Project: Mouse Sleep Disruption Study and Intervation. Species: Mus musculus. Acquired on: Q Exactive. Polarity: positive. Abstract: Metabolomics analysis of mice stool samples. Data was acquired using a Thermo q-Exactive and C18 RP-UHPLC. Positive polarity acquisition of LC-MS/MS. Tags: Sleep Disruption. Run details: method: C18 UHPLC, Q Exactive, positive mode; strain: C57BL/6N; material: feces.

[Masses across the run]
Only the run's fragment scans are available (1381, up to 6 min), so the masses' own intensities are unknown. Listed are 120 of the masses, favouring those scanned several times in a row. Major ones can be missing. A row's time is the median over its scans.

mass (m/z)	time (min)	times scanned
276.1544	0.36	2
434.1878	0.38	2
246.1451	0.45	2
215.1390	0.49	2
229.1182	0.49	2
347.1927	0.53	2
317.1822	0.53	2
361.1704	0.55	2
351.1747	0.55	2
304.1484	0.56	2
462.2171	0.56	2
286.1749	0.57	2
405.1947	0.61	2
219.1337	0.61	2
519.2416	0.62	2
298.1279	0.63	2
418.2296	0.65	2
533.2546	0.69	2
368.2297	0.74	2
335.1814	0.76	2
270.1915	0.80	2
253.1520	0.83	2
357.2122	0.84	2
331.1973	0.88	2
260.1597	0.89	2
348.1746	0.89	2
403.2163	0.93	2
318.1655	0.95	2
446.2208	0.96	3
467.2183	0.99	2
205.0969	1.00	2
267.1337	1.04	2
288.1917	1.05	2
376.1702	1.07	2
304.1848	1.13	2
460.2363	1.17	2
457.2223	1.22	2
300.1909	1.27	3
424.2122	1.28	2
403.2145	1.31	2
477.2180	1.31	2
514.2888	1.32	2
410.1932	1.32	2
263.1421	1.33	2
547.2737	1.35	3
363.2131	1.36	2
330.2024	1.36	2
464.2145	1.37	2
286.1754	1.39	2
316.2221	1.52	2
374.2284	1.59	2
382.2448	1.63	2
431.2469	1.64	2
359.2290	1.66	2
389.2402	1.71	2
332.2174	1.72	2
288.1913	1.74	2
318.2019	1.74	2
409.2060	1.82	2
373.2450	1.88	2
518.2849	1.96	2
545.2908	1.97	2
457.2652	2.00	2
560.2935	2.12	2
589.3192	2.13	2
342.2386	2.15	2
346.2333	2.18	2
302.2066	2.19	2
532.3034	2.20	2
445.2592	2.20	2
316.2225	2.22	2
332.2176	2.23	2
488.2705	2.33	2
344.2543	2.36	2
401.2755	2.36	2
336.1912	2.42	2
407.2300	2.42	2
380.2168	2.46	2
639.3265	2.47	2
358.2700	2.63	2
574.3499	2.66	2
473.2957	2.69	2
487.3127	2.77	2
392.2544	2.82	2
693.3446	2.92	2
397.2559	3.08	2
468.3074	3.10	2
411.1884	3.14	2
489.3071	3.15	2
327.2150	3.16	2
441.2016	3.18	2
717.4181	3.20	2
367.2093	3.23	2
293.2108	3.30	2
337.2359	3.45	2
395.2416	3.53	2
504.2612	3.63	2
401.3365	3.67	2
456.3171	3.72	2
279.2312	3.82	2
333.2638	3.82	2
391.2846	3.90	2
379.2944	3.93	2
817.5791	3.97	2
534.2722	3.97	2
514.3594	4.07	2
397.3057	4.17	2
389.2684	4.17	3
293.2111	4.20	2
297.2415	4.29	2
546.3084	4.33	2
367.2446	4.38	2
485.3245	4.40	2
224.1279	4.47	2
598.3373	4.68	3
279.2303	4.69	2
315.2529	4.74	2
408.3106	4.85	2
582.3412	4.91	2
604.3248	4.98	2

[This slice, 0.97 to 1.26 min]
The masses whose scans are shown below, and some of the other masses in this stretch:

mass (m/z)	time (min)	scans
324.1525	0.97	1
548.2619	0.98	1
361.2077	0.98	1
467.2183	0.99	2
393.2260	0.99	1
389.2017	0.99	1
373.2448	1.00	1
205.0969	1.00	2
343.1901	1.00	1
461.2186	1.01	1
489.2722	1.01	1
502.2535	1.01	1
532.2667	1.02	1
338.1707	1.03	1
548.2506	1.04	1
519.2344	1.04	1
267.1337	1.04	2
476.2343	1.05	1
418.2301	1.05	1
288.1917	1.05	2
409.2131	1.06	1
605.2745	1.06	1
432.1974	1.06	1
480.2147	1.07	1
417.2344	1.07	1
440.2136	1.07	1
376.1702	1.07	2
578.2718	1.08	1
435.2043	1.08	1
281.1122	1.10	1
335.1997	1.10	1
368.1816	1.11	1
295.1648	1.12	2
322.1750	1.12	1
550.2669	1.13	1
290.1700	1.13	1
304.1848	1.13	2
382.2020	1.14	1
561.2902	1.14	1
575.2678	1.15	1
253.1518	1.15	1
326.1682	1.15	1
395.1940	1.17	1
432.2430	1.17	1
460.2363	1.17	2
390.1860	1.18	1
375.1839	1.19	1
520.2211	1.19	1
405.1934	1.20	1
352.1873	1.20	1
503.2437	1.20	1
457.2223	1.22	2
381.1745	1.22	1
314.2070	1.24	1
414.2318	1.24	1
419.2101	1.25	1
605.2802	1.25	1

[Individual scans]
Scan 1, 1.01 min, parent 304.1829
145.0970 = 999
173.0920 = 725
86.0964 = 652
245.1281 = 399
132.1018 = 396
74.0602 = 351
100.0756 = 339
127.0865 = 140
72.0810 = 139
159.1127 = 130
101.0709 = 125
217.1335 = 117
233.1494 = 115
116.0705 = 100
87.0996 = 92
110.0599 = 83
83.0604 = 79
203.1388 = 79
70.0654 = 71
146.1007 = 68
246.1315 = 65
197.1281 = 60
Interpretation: Small ions: 101.0709 C4H9N2O+, 86.0964 C5H12N+, 83.0604 C4H7N2+, 74.0602 C3H8NO+, 72.0810 C4H10N+, 70.0654 C4H8N+. Possible markers: 86.0964 (leucine or isoleucine immonium). No formula scored well. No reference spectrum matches.

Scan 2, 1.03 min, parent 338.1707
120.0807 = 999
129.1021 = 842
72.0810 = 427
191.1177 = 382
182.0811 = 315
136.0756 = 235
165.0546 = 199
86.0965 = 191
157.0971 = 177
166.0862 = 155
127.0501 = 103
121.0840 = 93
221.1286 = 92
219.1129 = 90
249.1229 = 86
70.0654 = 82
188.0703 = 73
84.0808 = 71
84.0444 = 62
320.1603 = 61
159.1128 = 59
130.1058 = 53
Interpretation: [M+H]+ of C16H23N3O5; a weak lead is Thr-Ala-Phe, CC(NC(=O)C(N)C(C)O)C(=O)NC(Cc1ccccc1)C(=O)O or something close to it.
Peak formulas, by exact mass: 320.1603: C16H22N3O4+ (H2O lost) | 249.1229: C13H17N2O3+ (C3H7NO2 lost) | 221.1286: C12H17N2O2+ | 219.1129: C12H15N2O2+ | 191.1177: C11H15N2O+ | 188.0703: C11H10NO2+ | 182.0811: C9H12NO3+ | 166.0862: C9H12NO2+ | 165.0546: C9H9O3+ | 159.1128: C7H15N2O2+ | 157.0971: C7H13N2O2+ | 127.0501: C5H7N2O2+ | 86.0965: C5H12N+ | 84.0808: C5H10N+ | 84.0444: C4H6NO+ | 72.0810: C4H10N+ | 70.0654: C4H8N+

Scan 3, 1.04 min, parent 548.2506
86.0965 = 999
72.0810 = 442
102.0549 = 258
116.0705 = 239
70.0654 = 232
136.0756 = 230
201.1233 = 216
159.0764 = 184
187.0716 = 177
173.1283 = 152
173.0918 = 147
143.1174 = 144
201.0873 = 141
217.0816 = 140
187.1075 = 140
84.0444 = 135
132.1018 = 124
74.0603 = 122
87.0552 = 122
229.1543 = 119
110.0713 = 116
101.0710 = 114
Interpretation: Small ions: 173.0918 C7H13N2O3+, 159.0764 C6H11N2O3+, 116.0705 C5H10NO2+, 102.0549 C4H8NO2+, 101.0710 C4H9N2O+, 87.0552 C3H7N2O+, 86.0965 C5H12N+, 84.0444 C4H6NO+, 74.0603 C3H8NO+, 72.0810 C4H10N+, 70.0654 C4H8N+. Possible markers: 86.0965 (leucine or isoleucine immonium), 70.0654 (proline immonium). No formula scored well. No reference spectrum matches.

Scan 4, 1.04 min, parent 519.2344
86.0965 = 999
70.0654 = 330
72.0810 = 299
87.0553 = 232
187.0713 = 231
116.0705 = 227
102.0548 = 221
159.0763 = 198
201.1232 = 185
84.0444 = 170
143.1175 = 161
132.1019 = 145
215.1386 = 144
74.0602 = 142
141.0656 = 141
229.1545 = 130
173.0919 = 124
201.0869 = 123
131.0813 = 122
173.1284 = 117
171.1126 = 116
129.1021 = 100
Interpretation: Small ions: 173.0919 C7H13N2O3+, 159.0763 C6H11N2O3+, 141.0656 C6H9N2O2+, 131.0813 C5H11N2O2+, 116.0705 C5H10NO2+, 102.0548 C4H8NO2+, 87.0553 C3H7N2O+, 86.0965 C5H12N+, 84.0444 C4H6NO+, 74.0602 C3H8NO+, 72.0810 C4H10N+, 70.0654 C4H8N+. Possible markers: 86.0965 (leucine or isoleucine immonium), 84.0444 (glutamate or glutamine fragment), 70.0654 (proline immonium). No formula scored well. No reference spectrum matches.

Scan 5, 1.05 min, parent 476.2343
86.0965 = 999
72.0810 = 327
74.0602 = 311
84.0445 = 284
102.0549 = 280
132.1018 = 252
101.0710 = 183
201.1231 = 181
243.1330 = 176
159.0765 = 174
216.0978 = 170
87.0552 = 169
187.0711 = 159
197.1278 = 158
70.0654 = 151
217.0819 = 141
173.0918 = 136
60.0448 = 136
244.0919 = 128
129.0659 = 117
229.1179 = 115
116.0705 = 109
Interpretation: Ion formula probably C19H34N5O9+.
Peak formulas, by exact mass: 244.0919: C9H14N3O5+ | 243.1330: C11H19N2O4+ | 229.1179: C10H17N2O4+ | 217.0819: C8H13N2O5+ | 216.0978: C8H14N3O4+ | 201.1231: C9H17N2O3+ | 197.1278: C10H17N2O2+ | 187.0711: C7H11N2O4+ | 173.0918: C7H13N2O3+ | 159.0765: C6H11N2O3+ | 132.1018: C6H14NO2+ | 129.0659: C5H9N2O2+ | 116.0705: C5H10NO2+ | 102.0549: C4H8NO2+ | 101.0710: C4H9N2O+ | 87.0552: C3H7N2O+ | 86.0965: C5H12N+ | 84.0445: C4H6NO+ | 74.0602: C3H8NO+ | 72.0810: C4H10N+ | 70.0654: C4H8N+ | 60.0448: C2H6NO+

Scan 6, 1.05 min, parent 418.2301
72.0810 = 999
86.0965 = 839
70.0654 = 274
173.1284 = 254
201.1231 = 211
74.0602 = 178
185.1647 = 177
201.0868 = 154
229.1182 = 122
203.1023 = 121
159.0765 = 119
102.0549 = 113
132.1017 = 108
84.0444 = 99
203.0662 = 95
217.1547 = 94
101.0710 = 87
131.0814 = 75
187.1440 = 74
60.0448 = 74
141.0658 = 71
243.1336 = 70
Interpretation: Ion formula probably C17H32N5O7+. A better scan would help confirm this.
Peak formulas, by exact mass: 243.1336: C11H19N2O4+ | 229.1182: C10H17N2O4+ | 217.1547: C10H21N2O3+ | 203.1023: C8H15N2O4+ | 203.0662: C7H11N2O5+ | 201.1231: C9H17N2O3+ | 201.0868: C8H13N2O4+ | 187.1440: C9H19N2O2+ | 185.1647: C10H21N2O+ | 173.1284: C8H17N2O2+ | 159.0765: C6H11N2O3+ | 141.0658: C6H9N2O2+ | 132.1017: C6H14NO2+ | 131.0814: C5H11N2O2+ | 102.0549: C4H8NO2+ | 101.0710: C4H9N2O+ | 86.0965: C5H12N+ | 84.0444: C4H6NO+ | 74.0602: C3H8NO+ | 72.0810: C4H10N+ | 70.0654: C4H8N+ | 60.0448: C2H6NO+

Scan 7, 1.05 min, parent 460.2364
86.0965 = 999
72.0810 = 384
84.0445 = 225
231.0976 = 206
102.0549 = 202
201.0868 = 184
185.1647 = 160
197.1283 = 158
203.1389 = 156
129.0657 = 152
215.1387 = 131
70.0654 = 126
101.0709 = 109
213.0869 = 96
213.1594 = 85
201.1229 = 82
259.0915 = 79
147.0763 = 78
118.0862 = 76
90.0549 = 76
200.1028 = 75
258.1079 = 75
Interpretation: Ion C19H34N5O8+, likely [M+H]+ of C19H33N5O8; structure open.
Peak formulas, by exact mass: 259.0915: C10H15N2O6+ | 258.1079: C10H16N3O5+ | 231.0976: C9H15N2O5+ | 215.1387: C10H19N2O3+ | 213.1594: C11H21N2O2+ | 213.0869: C9H13N2O4+ | 203.1389: C9H19N2O3+ | 201.1229: C9H17N2O3+ | 201.0868: C8H13N2O4+ | 200.1028: C8H14N3O3+ | 197.1283: C10H17N2O2+ | 185.1647: C10H21N2O+ | 147.0763: C5H11N2O3+ | 129.0657: C5H9N2O2+ | 118.0862: C5H12NO2+ | 102.0549: C4H8NO2+ | 101.0709: C4H9N2O+ | 90.0549: C3H8NO2+ | 86.0965: C5H12N+ | 84.0445: C4H6NO+ | 72.0810: C4H10N+ | 70.0654: C4H8N+

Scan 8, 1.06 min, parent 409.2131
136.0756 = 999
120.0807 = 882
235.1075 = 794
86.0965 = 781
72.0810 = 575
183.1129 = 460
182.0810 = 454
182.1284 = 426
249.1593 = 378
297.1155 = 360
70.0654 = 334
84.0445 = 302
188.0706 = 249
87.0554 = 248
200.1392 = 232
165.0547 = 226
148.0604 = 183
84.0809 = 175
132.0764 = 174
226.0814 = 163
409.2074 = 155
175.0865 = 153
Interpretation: Small ions: 87.0554 C3H7N2O+, 86.0965 C5H12N+, 84.0809 C5H10N+, 84.0445 C4H6NO+, 72.0810 C4H10N+, 70.0654 C4H8N+. Possible markers: 86.0965 (leucine or isoleucine immonium), 84.0809 (lysine or pipecolate immonium), 84.0445 (glutamate or glutamine fragment). No formula scored well. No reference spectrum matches.

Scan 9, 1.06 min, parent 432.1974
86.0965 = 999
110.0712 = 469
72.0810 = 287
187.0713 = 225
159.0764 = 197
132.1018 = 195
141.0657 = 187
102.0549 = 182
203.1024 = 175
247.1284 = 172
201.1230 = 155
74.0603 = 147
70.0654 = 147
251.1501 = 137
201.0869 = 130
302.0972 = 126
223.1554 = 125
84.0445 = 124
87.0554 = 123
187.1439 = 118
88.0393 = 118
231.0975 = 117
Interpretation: Small ions: 159.0764 C6H11N2O3+, 141.0657 C6H9N2O2+, 102.0549 C4H8NO2+, 88.0393 C3H6NO2+, 87.0554 C3H7N2O+, 86.0965 C5H12N+, 84.0445 C4H6NO+, 74.0603 C3H8NO+, 72.0810 C4H10N+, 70.0654 C4H8N+. Possible markers: 86.0965 (leucine or isoleucine immonium). Tentative formulas, best first: C18H30N3O9+ 0.25; C19H34N3O4S2+ 0.10. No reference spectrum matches.

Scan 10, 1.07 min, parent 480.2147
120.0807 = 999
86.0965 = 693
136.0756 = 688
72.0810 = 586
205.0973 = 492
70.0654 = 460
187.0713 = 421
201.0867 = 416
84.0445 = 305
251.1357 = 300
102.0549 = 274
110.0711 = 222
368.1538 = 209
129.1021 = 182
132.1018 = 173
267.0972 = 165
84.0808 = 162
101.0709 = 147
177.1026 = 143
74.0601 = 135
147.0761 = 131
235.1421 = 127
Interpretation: Small ions: 147.0761 C5H11N2O3+, 102.0549 C4H8NO2+, 101.0709 C4H9N2O+, 86.0965 C5H12N+, 84.0808 C5H10N+, 84.0445 C4H6NO+, 74.0601 C3H8NO+, 72.0810 C4H10N+, 70.0654 C4H8N+. Possible markers: 86.0965 (leucine or isoleucine immonium), 84.0808 (lysine or pipecolate immonium), 84.0445 (glutamate or glutamine fragment). No formula scored well. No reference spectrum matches.

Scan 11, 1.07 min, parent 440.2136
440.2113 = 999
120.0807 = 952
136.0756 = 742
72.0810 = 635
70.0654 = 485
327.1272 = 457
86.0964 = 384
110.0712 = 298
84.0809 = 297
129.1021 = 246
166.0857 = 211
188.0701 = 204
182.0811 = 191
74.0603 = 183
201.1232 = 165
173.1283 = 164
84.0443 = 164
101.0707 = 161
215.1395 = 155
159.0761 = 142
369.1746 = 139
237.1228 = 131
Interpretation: Ion formula probably C18H34NO11+. Another ion of the same compound would help confirm this.
Peak formulas, by exact mass: 440.2113: precursor | 369.1746: C15H29O10+ (C3H5NO lost) | 327.1272: C12H23O10+ | 188.0701: C11H10NO2+ | 182.0811: C9H12NO3+ | 166.0857: C9H12NO2+ | 86.0964: C5H12N+ | 84.0809: C5H10N+ | 84.0443: C4H6NO+ | 74.0603: C3H8NO+ | 72.0810: C4H10N+ | 70.0654: C4H8N+

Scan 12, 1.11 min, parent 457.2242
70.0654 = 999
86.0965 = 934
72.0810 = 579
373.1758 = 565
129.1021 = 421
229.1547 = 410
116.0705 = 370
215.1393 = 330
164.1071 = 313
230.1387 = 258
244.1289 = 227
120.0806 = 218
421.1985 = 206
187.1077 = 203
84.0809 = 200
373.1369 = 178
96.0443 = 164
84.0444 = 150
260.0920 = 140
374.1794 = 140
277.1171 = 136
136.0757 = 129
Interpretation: Small ions: 164.1071 C10H14NO+, 116.0705 C5H10NO2+, 86.0965 C5H12N+, 84.0809 C5H10N+, 84.0444 C4H6NO+, 72.0810 C4H10N+, 70.0654 C4H8N+. Possible markers: 86.0965 (leucine or isoleucine immonium), 84.0809 (lysine or pipecolate immonium), 84.0444 (glutamate or glutamine fragment). No formula scored well. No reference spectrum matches.

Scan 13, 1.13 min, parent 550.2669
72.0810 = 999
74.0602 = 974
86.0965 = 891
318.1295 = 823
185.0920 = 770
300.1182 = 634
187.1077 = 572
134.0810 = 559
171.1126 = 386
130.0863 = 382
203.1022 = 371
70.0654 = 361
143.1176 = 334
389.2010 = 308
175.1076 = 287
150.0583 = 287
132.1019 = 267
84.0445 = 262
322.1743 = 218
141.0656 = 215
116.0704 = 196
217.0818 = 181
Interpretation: Small ions: 141.0656 C6H9N2O2+, 134.0810 C5H12NO3+, 130.0863 C6H12NO2+, 116.0704 C5H10NO2+, 86.0965 C5H12N+, 84.0445 C4H6NO+, 74.0602 C3H8NO+, 72.0810 C4H10N+, 70.0654 C4H8N+. Possible markers: 86.0965 (leucine or isoleucine immonium), 84.0445 (glutamate or glutamine fragment), 70.0654 (proline immonium). No formula scored well. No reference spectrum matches.

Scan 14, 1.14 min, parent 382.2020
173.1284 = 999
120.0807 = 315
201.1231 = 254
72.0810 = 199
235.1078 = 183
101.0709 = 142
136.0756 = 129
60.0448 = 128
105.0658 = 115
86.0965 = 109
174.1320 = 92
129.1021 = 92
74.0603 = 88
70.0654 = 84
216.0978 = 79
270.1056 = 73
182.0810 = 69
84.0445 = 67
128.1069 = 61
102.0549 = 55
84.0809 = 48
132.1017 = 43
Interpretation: Small ions: 105.0658 C3H9N2O2+, 102.0549 C4H8NO2+, 101.0709 C4H9N2O+, 86.0965 C5H12N+, 84.0445 C4H6NO+, 74.0603 C3H8NO+, 72.0810 C4H10N+, 70.0654 C4H8N+, 60.0448 C2H6NO+. No formula scored well. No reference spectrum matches.

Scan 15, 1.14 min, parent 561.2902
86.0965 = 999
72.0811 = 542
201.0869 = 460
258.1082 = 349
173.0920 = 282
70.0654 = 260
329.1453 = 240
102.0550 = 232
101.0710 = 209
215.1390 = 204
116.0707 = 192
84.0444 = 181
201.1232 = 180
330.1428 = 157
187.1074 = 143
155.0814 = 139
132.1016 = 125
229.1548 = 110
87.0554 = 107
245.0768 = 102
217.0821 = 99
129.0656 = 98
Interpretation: Small ions: 173.0920 C7H13N2O3+, 129.0656 C5H9N2O2+, 116.0707 C5H10NO2+, 102.0550 C4H8NO2+, 101.0710 C4H9N2O+, 87.0554 C3H7N2O+, 86.0965 C5H12N+, 84.0444 C4H6NO+, 72.0811 C4H10N+, 70.0654 C4H8N+. Possible markers: 86.0965 (leucine or isoleucine immonium), 84.0444 (glutamate or glutamine fragment), 70.0654 (proline immonium). No formula scored well. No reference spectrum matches.

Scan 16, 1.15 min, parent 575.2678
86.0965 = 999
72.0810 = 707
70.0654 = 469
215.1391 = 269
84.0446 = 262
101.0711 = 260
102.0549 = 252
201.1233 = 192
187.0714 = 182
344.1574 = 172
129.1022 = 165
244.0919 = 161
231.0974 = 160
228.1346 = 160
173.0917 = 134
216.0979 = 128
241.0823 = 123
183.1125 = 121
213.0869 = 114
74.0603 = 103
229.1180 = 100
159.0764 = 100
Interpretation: Ion C23H39N6O11+, likely [M+H]+ of C23H38N6O11; structure open. A better scan would help confirm this.
Peak formulas, by exact mass: 344.1574: C13H22N5O6+ | 244.0919: C9H14N3O5+ | 229.1180: C10H17N2O4+ | 228.1346: C10H18N3O3+ | 216.0979: C8H14N3O4+ | 215.1391: C10H19N2O3+ | 201.1233: C9H17N2O3+ | 183.1125: C9H15N2O2+ | 173.0917: C7H13N2O3+ | 159.0764: C6H11N2O3+ | 102.0549: C4H8NO2+ | 101.0711: C4H9N2O+ | 86.0965: C5H12N+ | 84.0446: C4H6NO+ | 74.0603: C3H8NO+ | 72.0810: C4H10N+ | 70.0654: C4H8N+

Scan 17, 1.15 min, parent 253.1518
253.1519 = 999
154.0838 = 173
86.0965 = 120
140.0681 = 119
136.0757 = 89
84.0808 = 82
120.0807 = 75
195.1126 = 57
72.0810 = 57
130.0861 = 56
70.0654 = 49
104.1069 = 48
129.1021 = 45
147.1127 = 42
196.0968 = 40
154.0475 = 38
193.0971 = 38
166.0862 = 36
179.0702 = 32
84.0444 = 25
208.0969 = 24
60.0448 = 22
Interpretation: Ion formula probably C11H22N2NaO3+.
Peak formulas, by exact mass: 253.1519: precursor | 166.0862: C9H12NO2+ | 154.0838: C6H13NNaO2+ (C5H9NO lost) | 154.0475: C5H9NNaO3+ (C6H13N lost) | 147.1127: C6H15N2O2+ | 140.0681: C5H11NNaO2+ | 130.0861: C6H12NO2+ | 104.1069: C5H14NO+ | 86.0965: C5H12N+ | 84.0808: C5H10N+ | 84.0444: C4H6NO+ | 72.0810: C4H10N+ | 70.0654: C4H8N+ | 60.0448: C2H6NO+

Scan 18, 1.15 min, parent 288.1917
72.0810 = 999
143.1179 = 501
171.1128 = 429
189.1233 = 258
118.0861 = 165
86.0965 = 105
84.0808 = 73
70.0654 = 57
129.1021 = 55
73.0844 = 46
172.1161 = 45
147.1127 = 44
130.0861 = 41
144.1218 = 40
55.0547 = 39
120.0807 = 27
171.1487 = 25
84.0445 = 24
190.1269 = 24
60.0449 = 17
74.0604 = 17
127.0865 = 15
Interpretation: [M+H]+ of C13H25N3O4; a weak lead is Val-Ala-Val, CC(NC(=O)C(N)C(C)C)C(=O)NC(C(=O)O)C(C)C or something close to it. Likely class: Polypeptides.
Peak formulas, by exact mass: 189.1233: C8H17N2O3+ (C5H9NO lost) | 171.1128: C8H15N2O2+ | 147.1127: C6H15N2O2+ | 143.1179: C7H15N2O+ | 130.0861: C6H12NO2+ | 118.0861: C5H12NO2+ | 86.0965: C5H12N+ | 84.0808: C5H10N+ | 72.0810: C4H10N+ | 70.0654: C4H8N+

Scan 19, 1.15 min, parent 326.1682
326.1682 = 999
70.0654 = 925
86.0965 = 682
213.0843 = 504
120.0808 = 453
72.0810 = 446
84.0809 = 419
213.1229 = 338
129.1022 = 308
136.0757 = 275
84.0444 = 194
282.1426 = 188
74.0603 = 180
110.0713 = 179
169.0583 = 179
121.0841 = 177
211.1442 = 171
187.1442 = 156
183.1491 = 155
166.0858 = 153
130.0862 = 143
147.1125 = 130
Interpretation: Ion C13H25N3NaO5+, likely [M+Na]+ of C13H25N3O5; structure open.
Peak formulas, by exact mass: 326.1682: precursor | 282.1426: C11H21N3NaO4+ (C2H4O lost) | 213.1229: C10H17N2O3+ | 213.0843: C7H14N2NaO4+ | 211.1442: C11H19N2O2+ | 187.1442: C9H19N2O2+ | 183.1491: C10H19N2O+ | 169.0583: C5H10N2NaO3+ | 166.0858: C9H12NO2+ | 147.1125: C6H15N2O2+ | 130.0862: C6H12NO2+ | 110.0713: C5H8N3+ | 86.0965: C5H12N+ | 84.0809: C5H10N+ | 84.0444: C4H6NO+ | 74.0603: C3H8NO+ | 72.0810: C4H10N+ | 70.0654: C4H8N+

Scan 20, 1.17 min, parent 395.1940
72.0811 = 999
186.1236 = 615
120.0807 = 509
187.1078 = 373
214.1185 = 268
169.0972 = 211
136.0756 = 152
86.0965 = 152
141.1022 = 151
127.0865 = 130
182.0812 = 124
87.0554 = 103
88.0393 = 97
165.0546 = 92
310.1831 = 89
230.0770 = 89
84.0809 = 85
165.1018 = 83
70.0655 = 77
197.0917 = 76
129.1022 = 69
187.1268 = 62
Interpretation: [M+H]+ of C18H26N4O6; a weak lead is Asn-Val-Tyr, CC(C)C(NC(=O)C(N)CC(N)=O)C(=O)NC(Cc1ccc(O)cc1)C(=O)O or something close to it.
Peak formulas, by exact mass: 230.0770: C8H12N3O5+ | 214.1185: C9H16N3O3+ | 197.0917: C9H13N2O3+ | 187.1078: C8H15N2O3+ | 186.1236: C8H16N3O2+ | 182.0812: C9H12NO3+ | 169.0972: C8H13N2O2+ | 165.1018: C9H13N2O+ | 165.0546: C9H9O3+ | 141.1022: C7H13N2O+ | 127.0865: C6H11N2O+ | 88.0393: C3H6NO2+ | 87.0554: C3H7N2O+ | 86.0965: C5H12N+ | 84.0809: C5H10N+ | 72.0811: C4H10N+ | 70.0655: C4H8N+

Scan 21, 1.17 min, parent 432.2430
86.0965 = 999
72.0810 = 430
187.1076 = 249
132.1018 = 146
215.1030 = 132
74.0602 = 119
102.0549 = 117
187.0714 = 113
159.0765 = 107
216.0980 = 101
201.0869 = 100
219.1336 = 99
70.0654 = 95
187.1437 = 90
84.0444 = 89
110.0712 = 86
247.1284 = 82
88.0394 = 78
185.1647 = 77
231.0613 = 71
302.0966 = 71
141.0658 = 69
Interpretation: Ion C18H34N5O7+, likely [M+H]+ of C18H33N5O7; structure open. A better scan would help confirm this.
Peak formulas, by exact mass: 302.0966: C11H16N3O7+ | 247.1284: C10H19N2O5+ | 231.0613: C8H11N2O6+ | 219.1336: C9H19N2O4+ | 216.0980: C8H14N3O4+ | 215.1030: C9H15N2O4+ | 201.0869: C8H13N2O4+ | 187.1437: C9H19N2O2+ | 187.1076: C8H15N2O3+ | 187.0714: C7H11N2O4+ | 185.1647: C10H21N2O+ | 159.0765: C6H11N2O3+ | 141.0658: C6H9N2O2+ | 132.1018: C6H14NO2+ | 110.0712: C5H8N3+ | 102.0549: C4H8NO2+ | 88.0394: C3H6NO2+ | 86.0965: C5H12N+ | 84.0444: C4H6NO+ | 74.0602: C3H8NO+ | 72.0810: C4H10N+ | 70.0654: C4H8N+

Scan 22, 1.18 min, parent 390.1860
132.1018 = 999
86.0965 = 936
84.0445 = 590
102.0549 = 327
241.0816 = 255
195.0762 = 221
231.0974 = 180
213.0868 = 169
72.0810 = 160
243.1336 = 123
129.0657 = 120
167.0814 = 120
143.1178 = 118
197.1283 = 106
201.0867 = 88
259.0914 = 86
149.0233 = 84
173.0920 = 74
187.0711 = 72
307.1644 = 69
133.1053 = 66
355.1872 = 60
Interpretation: [M+H]+ of C16H27N3O8; a weak lead is Glu-Glu-Ile, CCC(C)C(NC(=O)C(CCC(=O)O)NC(=O)C(N)CCC(=O)O)C(=O)O or something close to it.
Possible structures for C16H27N3O8 [M+H]+ (probability): Glu-Glu-Ile, CCC(C)C(NC(=O)C(CCC(=O)O)NC(=O)C(N)CCC(=O)O)C(=O)O: 11% | Glu-Glu-Leu, CC(C)CC(NC(=O)C(CCC(=O)O)NC(=O)C(N)CCC(=O)O)C(=O)O: 8% | something else: 81%
Peak formulas, by exact mass: 259.0914: C10H15N2O6+ | 243.1336: C11H19N2O4+ | 241.0816: C10H13N2O5+ | 231.0974: C9H15N2O5+ | 213.0868: C9H13N2O4+ | 201.0867: C8H13N2O4+ | 197.1283: C10H17N2O2+ | 195.0762: C9H11N2O3+ | 187.0711: C7H11N2O4+ | 173.0920: C7H13N2O3+ | 167.0814: C8H11N2O2+ | 149.0233: C8H5O3+ | 143.1178: C7H15N2O+ | 132.1018: C6H14NO2+ | 129.0657: C5H9N2O2+ | 102.0549: C4H8NO2+ | 86.0965: C5H12N+ | 84.0445: C4H6NO+ | 72.0810: C4H10N+

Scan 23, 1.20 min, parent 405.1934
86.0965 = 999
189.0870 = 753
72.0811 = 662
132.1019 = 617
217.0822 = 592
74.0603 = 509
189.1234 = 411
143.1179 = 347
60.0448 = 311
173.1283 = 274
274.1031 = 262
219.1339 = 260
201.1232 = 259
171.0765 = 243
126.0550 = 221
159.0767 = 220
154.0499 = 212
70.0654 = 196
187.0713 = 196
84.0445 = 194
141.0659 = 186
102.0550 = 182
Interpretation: Small ions: 102.0550 C4H8NO2+, 86.0965 C5H12N+, 84.0445 C4H6NO+, 74.0603 C3H8NO+, 72.0811 C4H10N+, 70.0654 C4H8N+, 60.0448 C2H6NO+. Possible markers: 86.0965 (leucine or isoleucine immonium), 84.0445 (glutamate or glutamine fragment), 70.0654 (proline immonium). No formula scored well. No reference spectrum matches.

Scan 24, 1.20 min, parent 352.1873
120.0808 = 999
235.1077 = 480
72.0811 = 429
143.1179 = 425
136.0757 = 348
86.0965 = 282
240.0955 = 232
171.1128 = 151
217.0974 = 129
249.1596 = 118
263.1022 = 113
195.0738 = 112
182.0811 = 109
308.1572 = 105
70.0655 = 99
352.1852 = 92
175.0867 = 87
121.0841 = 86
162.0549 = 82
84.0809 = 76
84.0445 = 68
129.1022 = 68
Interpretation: [M+H]+ of C17H25N3O5; a weak lead is Ser-Val-Phe, CC(C)C(NC(=O)C(N)CO)C(=O)NC(Cc1ccccc1)C(=O)O or something close to it.
Peak formulas, by exact mass: 352.1852: precursor | 263.1022: C13H15N2O4+ (C4H11NO lost) | 249.1596: C14H21N2O2+ | 235.1077: C12H15N2O3+ | 217.0974: C12H13N2O2+ | 182.0811: C9H12NO3+ | 175.0867: C10H11N2O+ | 171.1128: C8H15N2O2+ | 162.0549: C9H8NO2+ | 143.1179: C7H15N2O+ | 86.0965: C5H12N+ | 84.0809: C5H10N+ | 84.0445: C4H6NO+ | 72.0811: C4H10N+ | 70.0655: C4H8N+

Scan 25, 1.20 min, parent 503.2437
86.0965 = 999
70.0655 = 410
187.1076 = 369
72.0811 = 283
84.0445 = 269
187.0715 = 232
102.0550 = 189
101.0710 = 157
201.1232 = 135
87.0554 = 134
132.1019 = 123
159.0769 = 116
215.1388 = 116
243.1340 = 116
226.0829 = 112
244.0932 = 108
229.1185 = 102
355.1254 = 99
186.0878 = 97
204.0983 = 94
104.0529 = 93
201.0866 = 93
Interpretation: Ion formula probably C20H35N6O9+. A better scan would help confirm this.
Peak formulas, by exact mass: 355.1254: C14H19N4O7+ | 244.0932: C9H14N3O5+ | 226.0829: C9H12N3O4+ | 215.1388: C10H19N2O3+ | 204.0983: C7H14N3O4+ | 201.1232: C9H17N2O3+ | 201.0866: C8H13N2O4+ | 187.1076: C8H15N2O3+ | 186.0878: C7H12N3O3+ | 159.0769: C6H11N2O3+ | 132.1019: C6H14NO2+ | 102.0550: C4H8NO2+ | 101.0710: C4H9N2O+ | 87.0554: C3H7N2O+ | 86.0965: C5H12N+ | 84.0445: C4H6NO+ | 72.0811: C4H10N+ | 70.0655: C4H8N+

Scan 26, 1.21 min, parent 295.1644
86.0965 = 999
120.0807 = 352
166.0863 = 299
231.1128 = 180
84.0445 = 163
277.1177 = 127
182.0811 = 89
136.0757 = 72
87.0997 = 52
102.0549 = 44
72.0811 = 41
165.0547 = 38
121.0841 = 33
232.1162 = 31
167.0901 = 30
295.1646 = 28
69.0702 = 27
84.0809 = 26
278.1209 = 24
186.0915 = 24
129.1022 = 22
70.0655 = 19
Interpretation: [M+H]+ of C15H22N2O4; a weak lead is H-Leu-Tyr-OH, CC(C)CC(N)C(=O)NC(Cc1ccc(O)cc1)C(=O)O or something close to it. Likely class: Carboxylic acids and derivatives.
Peak formulas, by exact mass: 295.1646: precursor | 231.1128: C13H15N2O2+ | 182.0811: C9H12NO3+ | 166.0863: C9H12NO2+ | 102.0549: C4H8NO2+ | 86.0965: C5H12N+ | 84.0445: C4H6NO+ | 72.0811: C4H10N+

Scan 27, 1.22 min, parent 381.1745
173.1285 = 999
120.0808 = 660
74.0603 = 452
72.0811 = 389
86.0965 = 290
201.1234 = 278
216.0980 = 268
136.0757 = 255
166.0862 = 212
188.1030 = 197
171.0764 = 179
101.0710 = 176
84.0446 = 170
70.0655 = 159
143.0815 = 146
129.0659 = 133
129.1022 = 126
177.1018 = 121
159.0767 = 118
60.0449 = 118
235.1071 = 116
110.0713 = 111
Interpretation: [M+H]+ of C17H24N4O6; a weak lead is Asn-Thr-Phe, CC(O)C(NC(=O)C(N)CC(N)=O)C(=O)NC(Cc1ccccc1)C(=O)O or something close to it. A better scan would help confirm this.
Peak formulas, by exact mass: 235.1071: C12H15N2O3+ | 216.0980: C8H14N3O4+ | 201.1234: C9H17N2O3+ | 188.1030: C7H14N3O3+ | 177.1018: C10H13N2O+ | 173.1285: C8H17N2O2+ | 171.0764: C7H11N2O3+ | 166.0862: C9H12NO2+ | 159.0767: C6H11N2O3+ | 143.0815: C6H11N2O2+ | 129.0659: C5H9N2O2+ | 110.0713: C5H8N3+ | 101.0710: C4H9N2O+ | 86.0965: C5H12N+ | 84.0446: C4H6NO+ | 74.0603: C3H8NO+ | 72.0811: C4H10N+ | 70.0655: C4H8N+ | 60.0449: C2H6NO+

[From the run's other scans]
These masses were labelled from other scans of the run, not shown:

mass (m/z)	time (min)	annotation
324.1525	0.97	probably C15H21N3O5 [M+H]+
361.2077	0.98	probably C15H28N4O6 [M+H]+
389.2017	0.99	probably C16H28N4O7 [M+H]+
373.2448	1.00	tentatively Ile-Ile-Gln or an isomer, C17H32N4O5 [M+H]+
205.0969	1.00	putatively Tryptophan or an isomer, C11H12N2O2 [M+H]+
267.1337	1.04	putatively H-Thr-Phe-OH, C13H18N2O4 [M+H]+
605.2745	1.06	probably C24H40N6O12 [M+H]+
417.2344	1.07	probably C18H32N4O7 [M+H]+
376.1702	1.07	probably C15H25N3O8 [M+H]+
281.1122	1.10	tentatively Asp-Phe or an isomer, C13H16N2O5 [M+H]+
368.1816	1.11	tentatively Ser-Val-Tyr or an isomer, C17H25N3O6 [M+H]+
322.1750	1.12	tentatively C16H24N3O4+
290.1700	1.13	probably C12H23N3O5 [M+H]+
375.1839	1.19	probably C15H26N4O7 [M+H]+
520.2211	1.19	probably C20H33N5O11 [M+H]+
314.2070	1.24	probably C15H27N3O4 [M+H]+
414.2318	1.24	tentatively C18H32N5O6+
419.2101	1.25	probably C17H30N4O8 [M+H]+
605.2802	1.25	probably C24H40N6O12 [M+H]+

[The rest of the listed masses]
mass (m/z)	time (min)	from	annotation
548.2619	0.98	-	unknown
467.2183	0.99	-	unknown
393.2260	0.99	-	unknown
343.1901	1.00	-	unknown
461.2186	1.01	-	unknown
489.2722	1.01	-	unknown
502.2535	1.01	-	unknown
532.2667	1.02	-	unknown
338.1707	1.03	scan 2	tentatively Thr-Ala-Phe or an isomer, C16H23N3O5 [M+H]+
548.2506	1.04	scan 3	unknown
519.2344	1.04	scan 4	unknown
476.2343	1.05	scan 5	tentatively C19H34N5O9+
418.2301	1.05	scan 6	tentatively C17H32N5O7+
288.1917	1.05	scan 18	tentatively Val-Ala-Val or an isomer, C13H25N3O4 [M+H]+
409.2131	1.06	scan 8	unknown
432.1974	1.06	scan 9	unknown
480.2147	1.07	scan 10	unknown
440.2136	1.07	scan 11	tentatively C18H34NO11+
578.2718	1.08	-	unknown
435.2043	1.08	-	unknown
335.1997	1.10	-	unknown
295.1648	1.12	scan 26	tentatively H-Leu-Tyr-OH or an isomer, C15H22N2O4 [M+H]+
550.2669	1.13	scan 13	unknown
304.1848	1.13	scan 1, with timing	probably [M+H]+ of the molecule that gives 326.1682 (C13H25N3O5)
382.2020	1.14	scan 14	unknown
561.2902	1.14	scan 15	unknown
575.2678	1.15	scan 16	probably C23H38N6O11 [M+H]+
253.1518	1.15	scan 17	tentatively C11H22N2NaO3+
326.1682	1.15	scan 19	probably C13H25N3O5 [M+Na]+
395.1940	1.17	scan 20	tentatively Asn-Val-Tyr or an isomer, C18H26N4O6 [M+H]+
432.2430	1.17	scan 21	probably C18H33N5O7 [M+H]+
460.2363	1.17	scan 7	probably C19H33N5O8 [M+H]+
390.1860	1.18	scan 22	tentatively Glu-Glu-Ile or an isomer, C16H27N3O8 [M+H]+
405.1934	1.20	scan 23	unknown
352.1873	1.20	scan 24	tentatively Ser-Val-Phe or an isomer, C17H25N3O5 [M+H]+
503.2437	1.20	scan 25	tentatively C20H35N6O9+
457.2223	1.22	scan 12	unknown
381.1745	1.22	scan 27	tentatively Asn-Thr-Phe or an isomer, C17H24N4O6 [M+H]+

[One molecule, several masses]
- At 1.15 min, 2 masses probably come from one molecule, C13H25N3O5: 326.1682 [M+Na]+ and 304.1848 [M+H]+.